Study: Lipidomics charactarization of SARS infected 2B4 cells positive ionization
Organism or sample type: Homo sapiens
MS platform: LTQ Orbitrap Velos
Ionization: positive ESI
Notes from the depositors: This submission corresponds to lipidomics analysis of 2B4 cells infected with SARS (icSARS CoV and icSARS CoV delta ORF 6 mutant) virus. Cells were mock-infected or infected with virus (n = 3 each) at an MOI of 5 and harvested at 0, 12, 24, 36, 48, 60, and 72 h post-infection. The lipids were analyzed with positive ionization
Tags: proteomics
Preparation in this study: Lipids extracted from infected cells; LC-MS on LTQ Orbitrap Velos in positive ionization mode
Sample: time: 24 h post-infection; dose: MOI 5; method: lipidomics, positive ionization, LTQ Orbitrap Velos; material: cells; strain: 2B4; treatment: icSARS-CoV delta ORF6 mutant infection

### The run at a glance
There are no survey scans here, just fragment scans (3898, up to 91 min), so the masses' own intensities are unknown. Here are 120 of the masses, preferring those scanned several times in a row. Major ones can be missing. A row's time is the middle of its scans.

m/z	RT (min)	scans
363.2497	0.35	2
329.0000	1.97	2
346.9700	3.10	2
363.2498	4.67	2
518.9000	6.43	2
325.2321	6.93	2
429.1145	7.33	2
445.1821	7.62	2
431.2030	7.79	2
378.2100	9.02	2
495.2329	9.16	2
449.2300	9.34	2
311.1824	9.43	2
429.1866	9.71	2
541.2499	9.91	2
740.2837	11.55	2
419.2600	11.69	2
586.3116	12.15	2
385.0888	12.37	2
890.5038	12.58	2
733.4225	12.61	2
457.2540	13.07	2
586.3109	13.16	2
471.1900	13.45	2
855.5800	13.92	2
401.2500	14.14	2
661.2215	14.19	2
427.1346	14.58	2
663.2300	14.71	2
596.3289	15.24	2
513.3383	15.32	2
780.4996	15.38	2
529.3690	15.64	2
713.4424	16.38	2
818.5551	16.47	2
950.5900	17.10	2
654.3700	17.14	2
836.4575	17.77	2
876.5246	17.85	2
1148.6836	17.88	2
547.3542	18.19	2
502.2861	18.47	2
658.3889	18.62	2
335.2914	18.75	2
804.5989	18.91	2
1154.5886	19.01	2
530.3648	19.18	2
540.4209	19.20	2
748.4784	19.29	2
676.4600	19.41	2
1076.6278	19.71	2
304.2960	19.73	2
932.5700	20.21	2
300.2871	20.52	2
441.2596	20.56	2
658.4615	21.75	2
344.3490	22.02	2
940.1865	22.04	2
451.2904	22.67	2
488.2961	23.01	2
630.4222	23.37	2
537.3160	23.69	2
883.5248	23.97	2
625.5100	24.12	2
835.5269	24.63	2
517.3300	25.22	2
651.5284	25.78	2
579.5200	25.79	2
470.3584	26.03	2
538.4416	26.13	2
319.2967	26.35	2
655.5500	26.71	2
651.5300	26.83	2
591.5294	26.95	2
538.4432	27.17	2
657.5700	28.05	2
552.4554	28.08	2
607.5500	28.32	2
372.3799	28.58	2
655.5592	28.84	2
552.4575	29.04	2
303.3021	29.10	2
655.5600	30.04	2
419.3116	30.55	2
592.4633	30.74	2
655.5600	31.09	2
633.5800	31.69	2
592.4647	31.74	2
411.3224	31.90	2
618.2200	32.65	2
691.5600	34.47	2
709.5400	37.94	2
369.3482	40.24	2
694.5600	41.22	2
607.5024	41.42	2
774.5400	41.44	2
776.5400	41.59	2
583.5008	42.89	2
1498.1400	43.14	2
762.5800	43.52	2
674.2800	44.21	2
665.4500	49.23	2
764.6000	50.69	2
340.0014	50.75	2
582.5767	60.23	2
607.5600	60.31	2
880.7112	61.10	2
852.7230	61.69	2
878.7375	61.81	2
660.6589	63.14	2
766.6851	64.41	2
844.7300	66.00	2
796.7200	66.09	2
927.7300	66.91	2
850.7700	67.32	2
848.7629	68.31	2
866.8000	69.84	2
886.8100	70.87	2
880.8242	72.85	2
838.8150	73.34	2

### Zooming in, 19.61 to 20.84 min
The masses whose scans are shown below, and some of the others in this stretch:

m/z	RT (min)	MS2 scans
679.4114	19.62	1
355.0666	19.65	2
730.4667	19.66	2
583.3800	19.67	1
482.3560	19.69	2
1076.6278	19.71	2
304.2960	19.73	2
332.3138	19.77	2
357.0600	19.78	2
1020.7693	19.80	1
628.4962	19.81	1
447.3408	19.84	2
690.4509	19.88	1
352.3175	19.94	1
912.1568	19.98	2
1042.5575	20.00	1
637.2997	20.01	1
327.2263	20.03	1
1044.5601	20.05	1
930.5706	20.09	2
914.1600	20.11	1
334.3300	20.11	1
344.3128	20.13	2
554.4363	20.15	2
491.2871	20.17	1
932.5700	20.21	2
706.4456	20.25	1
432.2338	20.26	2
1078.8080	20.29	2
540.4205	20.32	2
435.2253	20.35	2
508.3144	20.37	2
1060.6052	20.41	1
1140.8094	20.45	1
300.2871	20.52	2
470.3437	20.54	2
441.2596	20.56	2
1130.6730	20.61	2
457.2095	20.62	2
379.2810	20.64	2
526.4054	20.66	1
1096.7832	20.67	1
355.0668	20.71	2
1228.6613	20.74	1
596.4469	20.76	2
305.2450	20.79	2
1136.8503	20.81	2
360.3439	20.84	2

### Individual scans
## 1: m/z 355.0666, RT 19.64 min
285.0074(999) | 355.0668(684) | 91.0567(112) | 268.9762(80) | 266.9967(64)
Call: Likely siloxane background ion. Confidence 0.95.

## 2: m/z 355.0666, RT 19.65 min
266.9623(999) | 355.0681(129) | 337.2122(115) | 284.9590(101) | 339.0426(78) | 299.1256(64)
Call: Likely inorganic or metal-containing ion. Confidence 0.80.

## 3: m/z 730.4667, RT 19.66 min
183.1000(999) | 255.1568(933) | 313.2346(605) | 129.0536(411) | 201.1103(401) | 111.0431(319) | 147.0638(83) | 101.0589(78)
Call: Tentative composition C38H68NO12+. Confidence 0.66.

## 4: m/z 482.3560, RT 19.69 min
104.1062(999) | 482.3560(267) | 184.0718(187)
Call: Probably LPC O-16:0, C24H52NO6P, as [M+H]+. Confidence 0.84.

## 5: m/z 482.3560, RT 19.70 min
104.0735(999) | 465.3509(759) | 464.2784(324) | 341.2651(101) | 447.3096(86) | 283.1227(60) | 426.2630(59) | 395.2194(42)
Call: Composition C24H53NO6P+; not identified further. A better scan would help confirm this.

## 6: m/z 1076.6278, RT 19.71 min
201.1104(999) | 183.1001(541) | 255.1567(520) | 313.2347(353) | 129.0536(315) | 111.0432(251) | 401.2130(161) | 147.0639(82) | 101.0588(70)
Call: Fragments with one fitting formula: 147.0639 C6H11O4+, 129.0536 C6H9O3+, 111.0432 C6H7O2+, 101.0588 C5H9O2+.

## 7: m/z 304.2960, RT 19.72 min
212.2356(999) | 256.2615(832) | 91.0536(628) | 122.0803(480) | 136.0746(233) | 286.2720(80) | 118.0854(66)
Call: Fragments with one fitting formula: 118.0854 C5H12NO2+, 91.0536 C7H7+. Often a marker: 91.0536 (benzyl or tropylium); isomers are possible.

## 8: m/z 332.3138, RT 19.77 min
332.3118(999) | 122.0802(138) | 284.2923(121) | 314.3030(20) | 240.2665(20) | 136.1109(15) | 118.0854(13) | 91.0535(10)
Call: Tentative composition C19H42NO3+. Confidence 0.62.

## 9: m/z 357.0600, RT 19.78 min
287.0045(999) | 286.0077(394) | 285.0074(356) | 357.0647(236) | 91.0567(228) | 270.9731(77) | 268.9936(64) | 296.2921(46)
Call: Likely inorganic or metal-containing ion. A better scan would help confirm this. Confidence 0.63.

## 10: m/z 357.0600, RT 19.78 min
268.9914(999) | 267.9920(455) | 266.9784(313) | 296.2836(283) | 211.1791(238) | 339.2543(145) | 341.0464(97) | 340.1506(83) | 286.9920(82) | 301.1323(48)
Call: Likely inorganic or metal-containing ion. A better scan would help confirm this. Confidence 0.61.

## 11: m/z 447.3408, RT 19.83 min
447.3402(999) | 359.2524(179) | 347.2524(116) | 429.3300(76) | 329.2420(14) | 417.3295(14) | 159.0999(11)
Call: Tentative composition C26H48NaO4+. A better scan would help confirm this. Confidence 0.80.
Ranked candidates for C26H48O4 [M+Na]+:
  DINCH, CC(C)CCCCCCOC(=O)C1CCCCC1C(=O)OCCCCCCC(C)C, p=10%
  none of these, p=90%

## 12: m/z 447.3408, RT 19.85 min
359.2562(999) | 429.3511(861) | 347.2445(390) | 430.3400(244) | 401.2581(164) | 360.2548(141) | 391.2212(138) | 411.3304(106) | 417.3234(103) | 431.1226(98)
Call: Tentative composition C26H48NaO4+. A better scan would help confirm this.

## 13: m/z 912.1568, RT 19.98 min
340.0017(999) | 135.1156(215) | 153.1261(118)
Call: Tentatively 3-Hydroxy-3-methylglutaryl-CoA, CC(O)(CC(=O)O)CC(=O)SCCNC(=O)CCNC(=O)C(O)C(C)(C)COP(=O)(O)OP(=O)(O)OCC1OC(n2cnc3c(N)ncnc32)C(O)C1OP(=O)(O)O or a related isomer (C27H44N7O20P3S, [M+H]+). Confidence 0.54.
Ranked candidates for C27H44N7O20P3S [M+H]+:
  3-Hydroxy-3-methylglutaryl-CoA, CC(O)(CC(=O)O)CC(=O)SCCNC(=O)CCNC(=O)C(O)C(C)(C)COP(=O)(O)OP(=O)(O)OCC1OC(n2cnc3c(N)ncnc32)C(O)C1OP(=O)(O)O, p=38%
  none of these, p=62%

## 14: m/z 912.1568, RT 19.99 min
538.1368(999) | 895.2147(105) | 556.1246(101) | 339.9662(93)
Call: Tentatively 3-Hydroxy-3-methylglutaryl-CoA, CC(O)(CC(=O)O)CC(=O)SCCNC(=O)CCNC(=O)C(O)C(C)(C)COP(=O)(O)OP(=O)(O)OCC1OC(n2cnc3c(N)ncnc32)C(O)C1OP(=O)(O)O (C27H44N7O20P3S, [M+H]+). A better scan would help confirm this. Confidence 0.57.
Ranked candidates for C27H44N7O20P3S [M+H]+:
  3-Hydroxy-3-methylglutaryl-CoA, CC(O)(CC(=O)O)CC(=O)SCCNC(=O)CCNC(=O)C(O)C(C)(C)COP(=O)(O)OP(=O)(O)OCC1OC(n2cnc3c(N)ncnc32)C(O)C1OP(=O)(O)O, p=57%
  3-Hydroxyadipyl-CoA, CC(C)(COP(=O)(O)OP(=O)(O)OCC1OC(n2cnc3c(N)ncnc32)C(O)C1OP(=O)(O)O)C(O)C(=O)NCCC(=O)NCCSC(=O)CC(O)CCC(=O)O, p=5%
  none of these, p=38%

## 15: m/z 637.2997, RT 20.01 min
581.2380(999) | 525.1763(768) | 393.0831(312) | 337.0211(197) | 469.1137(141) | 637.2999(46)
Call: Tentatively CC(C)(C)c1ccc(OP2(=O)OCC3(CO2)COP(=O)(Oc2ccc(C(C)(C)C)cc2C(C)(C)C)OC3)c(C(C)(C)C)c1 (C33H50O8P2, [M+H]+). A better scan would help confirm this. Confidence 0.60.
Ranked candidates for C33H50O8P2 [M+H]+:
  CC(C)(C)c1ccc(OP2(=O)OCC3(CO2)COP(=O)(Oc2ccc(C(C)(C)C)cc2C(C)(C)C)OC3)c(C(C)(C)C)c1, p=60%
  none of these, p=40%

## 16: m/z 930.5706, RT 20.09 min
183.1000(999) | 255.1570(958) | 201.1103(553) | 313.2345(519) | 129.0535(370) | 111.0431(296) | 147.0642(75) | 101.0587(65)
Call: Fragments with one fitting formula: 147.0642 C6H11O4+, 129.0535 C6H9O3+, 111.0431 C6H7O2+, 101.0587 C5H9O2+.

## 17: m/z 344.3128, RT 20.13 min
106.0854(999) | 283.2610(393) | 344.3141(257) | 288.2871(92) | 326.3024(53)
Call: Fragment formulas: 283.2610 C18H35O2+, 106.0854 C4H12NO2+. [M+H]+ of C20H41NO3; probably N,N-bis(2-hydroxyethyl)hexadecanamide, CCCCCCCCCCCCCCCC(=O)N(CCO)CCO or a near isomer. Confidence 0.76. Class: Fatty Acyls.

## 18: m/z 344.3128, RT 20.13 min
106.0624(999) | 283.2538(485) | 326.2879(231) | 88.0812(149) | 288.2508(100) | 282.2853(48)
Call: Likely formula C20H41NO3 ([M+H]+, ion C20H42NO3+). Confidence 0.70.

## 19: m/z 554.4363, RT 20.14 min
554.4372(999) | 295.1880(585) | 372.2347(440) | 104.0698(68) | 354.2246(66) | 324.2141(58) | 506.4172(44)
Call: Tentative composition C32H60NO6+. A better scan would help confirm this. Confidence 0.83.

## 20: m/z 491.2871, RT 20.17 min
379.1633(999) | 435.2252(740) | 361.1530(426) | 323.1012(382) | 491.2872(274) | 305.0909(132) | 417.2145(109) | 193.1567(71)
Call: Fragment formulas: 435.2252 C24H36O5P+, 379.1633 C20H28O5P+, 361.1530 C20H26O4P+, 323.1012 C16H20O5P+. Likely formula C28H43O5P ([M+H]+, ion C28H44O5P+). Confidence 0.85.

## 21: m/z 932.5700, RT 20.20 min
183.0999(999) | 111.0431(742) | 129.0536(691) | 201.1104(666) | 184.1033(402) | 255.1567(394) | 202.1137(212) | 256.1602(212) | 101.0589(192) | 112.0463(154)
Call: Fragments with one fitting formula: 129.0536 C6H9O3+, 111.0431 C6H7O2+, 101.0589 C5H9O2+.

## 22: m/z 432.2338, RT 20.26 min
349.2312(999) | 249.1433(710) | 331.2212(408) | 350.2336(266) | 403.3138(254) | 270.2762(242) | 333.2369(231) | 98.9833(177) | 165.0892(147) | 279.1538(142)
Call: Unassigned.

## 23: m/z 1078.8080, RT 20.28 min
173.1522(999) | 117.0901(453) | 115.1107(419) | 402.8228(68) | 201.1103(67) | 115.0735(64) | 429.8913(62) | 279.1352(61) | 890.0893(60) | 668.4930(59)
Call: Fragments with one fitting formula: 173.1522 C10H21O2+, 117.0901 C6H13O2+, 115.1107 C7H15O+.

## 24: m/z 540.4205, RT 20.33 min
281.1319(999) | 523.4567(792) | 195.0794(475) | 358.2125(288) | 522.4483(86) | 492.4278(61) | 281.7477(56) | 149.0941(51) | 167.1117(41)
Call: Tentative composition C31H58NO6+.

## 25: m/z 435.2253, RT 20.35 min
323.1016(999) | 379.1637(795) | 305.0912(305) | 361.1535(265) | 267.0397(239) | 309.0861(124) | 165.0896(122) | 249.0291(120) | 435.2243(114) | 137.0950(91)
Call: Tentative formulas, best first: C24H36O5P+, score 0.61. Top candidate: [M+H]+ of C24H35O5P. Assuming C24H36O5P+: assigned product ions: 379.1637 C20H28O5P+, 361.1535 C20H26O4P+, 323.1016 C16H20O5P+, 309.0861 C15H18O5P+, 305.0912 C16H18O4P+, 267.0397 C12H12O5P+. Losses from the precursor: C4H8 to 379.1637.

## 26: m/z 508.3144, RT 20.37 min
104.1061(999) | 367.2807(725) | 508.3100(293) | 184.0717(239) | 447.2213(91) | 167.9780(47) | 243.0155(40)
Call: Tentative composition C28H47NO5P+. This ion alone may not settle the call. Confidence 0.70.

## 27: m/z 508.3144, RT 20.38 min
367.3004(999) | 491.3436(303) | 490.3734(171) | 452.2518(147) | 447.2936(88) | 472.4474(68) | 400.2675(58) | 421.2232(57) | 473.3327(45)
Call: Tentative composition C28H47NO5P+. This ion alone may not settle the call.

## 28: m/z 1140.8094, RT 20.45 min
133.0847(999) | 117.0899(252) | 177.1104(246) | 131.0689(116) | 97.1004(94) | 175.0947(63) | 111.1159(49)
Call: Fragments: 133.0847 C6H13O3+, 117.0899 C6H13O2+. Tentatively Polyethylene glycol cetyl ether, CCCCCCCCCCCCCCCCOCCOCCOCCOCCOCCOCCOCCOCCOCCOCCOCCOCCOCCOCCOCCOCCOCCOCCOCCOCCO or a related isomer (C56H114O21, [M+NH4]+). Confidence 0.52.

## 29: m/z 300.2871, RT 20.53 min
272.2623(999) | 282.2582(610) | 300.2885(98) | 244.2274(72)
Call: Tentative composition C18H38NO2+. Much of the strong signal is not assigned to this ion.

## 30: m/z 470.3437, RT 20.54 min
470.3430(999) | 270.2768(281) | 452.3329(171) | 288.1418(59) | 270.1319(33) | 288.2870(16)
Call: Tentative composition C26H48NO6+. A better scan would help confirm this. Confidence 0.69.

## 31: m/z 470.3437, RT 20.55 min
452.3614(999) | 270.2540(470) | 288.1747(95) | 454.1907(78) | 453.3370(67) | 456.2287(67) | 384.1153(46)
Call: Tentative composition C26H48NO6+. A better scan would help confirm this.

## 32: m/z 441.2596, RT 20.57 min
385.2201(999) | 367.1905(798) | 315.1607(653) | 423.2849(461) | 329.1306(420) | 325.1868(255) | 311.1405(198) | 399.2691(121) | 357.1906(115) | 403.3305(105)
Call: Composition C27H37O5+; not identified further. A better scan would help confirm this. Much of the strong signal is not assigned to this ion.

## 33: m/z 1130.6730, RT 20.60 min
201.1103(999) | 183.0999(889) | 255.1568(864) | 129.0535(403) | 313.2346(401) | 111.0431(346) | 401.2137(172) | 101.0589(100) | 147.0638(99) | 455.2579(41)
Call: Fragments with one fitting formula: 147.0638 C6H11O4+, 129.0535 C6H9O3+, 111.0431 C6H7O2+, 101.0589 C5H9O2+.

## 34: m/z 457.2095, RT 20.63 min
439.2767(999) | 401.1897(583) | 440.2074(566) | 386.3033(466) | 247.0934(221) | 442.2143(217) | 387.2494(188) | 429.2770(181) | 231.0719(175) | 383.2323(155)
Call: Composition C29H25N6+; not identified further. A better scan would help confirm this.

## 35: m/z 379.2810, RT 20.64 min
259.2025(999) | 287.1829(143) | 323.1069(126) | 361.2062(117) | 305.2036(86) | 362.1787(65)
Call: Tentative composition C23H39O4+. Much of the strong signal is not assigned to this ion.

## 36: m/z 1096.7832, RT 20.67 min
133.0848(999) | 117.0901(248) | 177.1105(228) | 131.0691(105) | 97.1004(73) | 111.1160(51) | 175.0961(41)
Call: Assigned ions: 177.1105 C8H17O4+, 133.0848 C6H13O3+, 131.0691 C6H11O3+, 117.0901 C6H13O2+. Likely formula C54H110O20 ([M+NH4]+, ion C54H114NO20+). Confidence 0.78.
Ranked candidates for C54H110O20 [M+NH4]+:
  CCCCCCCCCCCCCCCCOCCOCCOCCOCCOCCOCCOCCOCCOCCOCCOCCOCCOCCOCCOCCOCCOCCOCCOCCO, p=45%
  none of these, p=55%

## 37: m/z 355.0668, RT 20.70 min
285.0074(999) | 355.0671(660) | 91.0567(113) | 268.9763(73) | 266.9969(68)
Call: Likely siloxane background ion. Confidence 0.95.

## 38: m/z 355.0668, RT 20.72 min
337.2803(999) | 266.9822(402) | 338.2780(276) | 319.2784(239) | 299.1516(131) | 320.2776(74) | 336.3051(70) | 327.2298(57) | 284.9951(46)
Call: Likely siloxane background ion. A better scan would help confirm this. Confidence 0.93.

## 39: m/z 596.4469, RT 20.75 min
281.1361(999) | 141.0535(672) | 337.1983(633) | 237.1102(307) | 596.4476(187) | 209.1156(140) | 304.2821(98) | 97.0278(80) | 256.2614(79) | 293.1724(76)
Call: Fragments with one fitting formula: 141.0535 C7H9O3+, 97.0278 C5H5O2+.

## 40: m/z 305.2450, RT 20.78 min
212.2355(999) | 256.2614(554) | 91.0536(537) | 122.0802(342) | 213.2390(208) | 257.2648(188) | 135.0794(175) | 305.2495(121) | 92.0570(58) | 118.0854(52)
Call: Composition C20H33O2+; not identified further. A better scan would help confirm this.

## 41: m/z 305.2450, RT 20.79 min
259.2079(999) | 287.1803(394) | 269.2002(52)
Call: Composition C20H33O2+; not identified further. A better scan would help confirm this.

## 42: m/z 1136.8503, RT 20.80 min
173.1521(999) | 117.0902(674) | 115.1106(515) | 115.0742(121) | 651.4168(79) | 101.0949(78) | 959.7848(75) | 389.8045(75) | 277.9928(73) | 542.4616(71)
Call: Fragments with one fitting formula: 173.1521 C10H21O2+, 117.0902 C6H13O2+, 115.1106 C7H15O+, 115.0742 C6H11O2+, 101.0949 C6H13O+.

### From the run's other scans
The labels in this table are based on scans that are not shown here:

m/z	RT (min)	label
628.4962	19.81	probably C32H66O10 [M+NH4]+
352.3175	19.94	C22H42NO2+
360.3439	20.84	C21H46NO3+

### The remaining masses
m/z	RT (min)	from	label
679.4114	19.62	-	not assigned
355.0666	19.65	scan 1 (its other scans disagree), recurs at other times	probably a siloxane background ion (perhaps background, or a peak's tail)
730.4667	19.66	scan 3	tentatively C38H68NO12+
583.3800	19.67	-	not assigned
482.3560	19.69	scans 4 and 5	likely LPC O-16:0, C24H52NO6P [M+H]+
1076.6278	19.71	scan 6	not assigned
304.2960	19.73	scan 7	not assigned
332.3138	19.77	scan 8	tentatively C19H42NO3+
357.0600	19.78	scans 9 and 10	probably an inorganic or metal-containing ion
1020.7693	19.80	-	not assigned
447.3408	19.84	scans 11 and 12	tentatively C26H48NaO4+
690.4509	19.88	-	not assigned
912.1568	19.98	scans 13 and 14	tentatively 3-Hydroxy-3-methylglutaryl-CoA or an isomer, C27H44N7O20P3S [M+H]+
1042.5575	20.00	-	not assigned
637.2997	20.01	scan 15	tentatively CC(C)(C)c1ccc(OP2(=O)OCC3(CO2)COP(=O)(Oc2ccc(C(C)(C)C)cc2C(C)(C)C)OC3)c(C(C)(C)C)c1, C33H50O8P2 [M+H]+, usually a lab contaminant
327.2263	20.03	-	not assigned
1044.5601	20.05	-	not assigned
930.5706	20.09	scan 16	not assigned
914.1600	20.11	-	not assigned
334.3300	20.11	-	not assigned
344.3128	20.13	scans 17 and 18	likely N,N-bis(2-hydroxyethyl)hexadecanamide or an isomer, C20H41NO3 [M+H]+, usually a lab contaminant
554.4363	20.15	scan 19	tentatively C32H60NO6+
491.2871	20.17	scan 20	probably C28H43O5P [M+H]+
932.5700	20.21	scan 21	not assigned
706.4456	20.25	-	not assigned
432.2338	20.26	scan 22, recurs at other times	not assigned (perhaps background, or a peak's tail)
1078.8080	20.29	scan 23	not assigned
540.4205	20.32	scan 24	tentatively C31H58NO6+
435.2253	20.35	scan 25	not assigned
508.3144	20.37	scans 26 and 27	tentatively C28H47NO5P+
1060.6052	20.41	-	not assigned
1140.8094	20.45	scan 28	tentatively Polyethylene glycol cetyl ether or an isomer, C56H114O21 [M+NH4]+, usually a lab contaminant
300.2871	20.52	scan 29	tentatively C18H38NO2+ (the spectrum may be mixed)
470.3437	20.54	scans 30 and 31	tentatively C26H48NO6+
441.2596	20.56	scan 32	probably C27H37O5+ (the spectrum may be mixed)
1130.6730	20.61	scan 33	not assigned
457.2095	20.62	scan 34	probably C29H25N6+
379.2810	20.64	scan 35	tentatively C23H39O4+ (the spectrum may be mixed)
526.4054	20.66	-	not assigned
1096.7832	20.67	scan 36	probably C54H110O20 [M+NH4]+
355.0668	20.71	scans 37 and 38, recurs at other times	probably a siloxane background ion (perhaps background, or a peak's tail)
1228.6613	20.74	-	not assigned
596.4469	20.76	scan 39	not assigned
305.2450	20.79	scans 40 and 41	probably C20H33O2+
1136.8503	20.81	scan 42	not assigned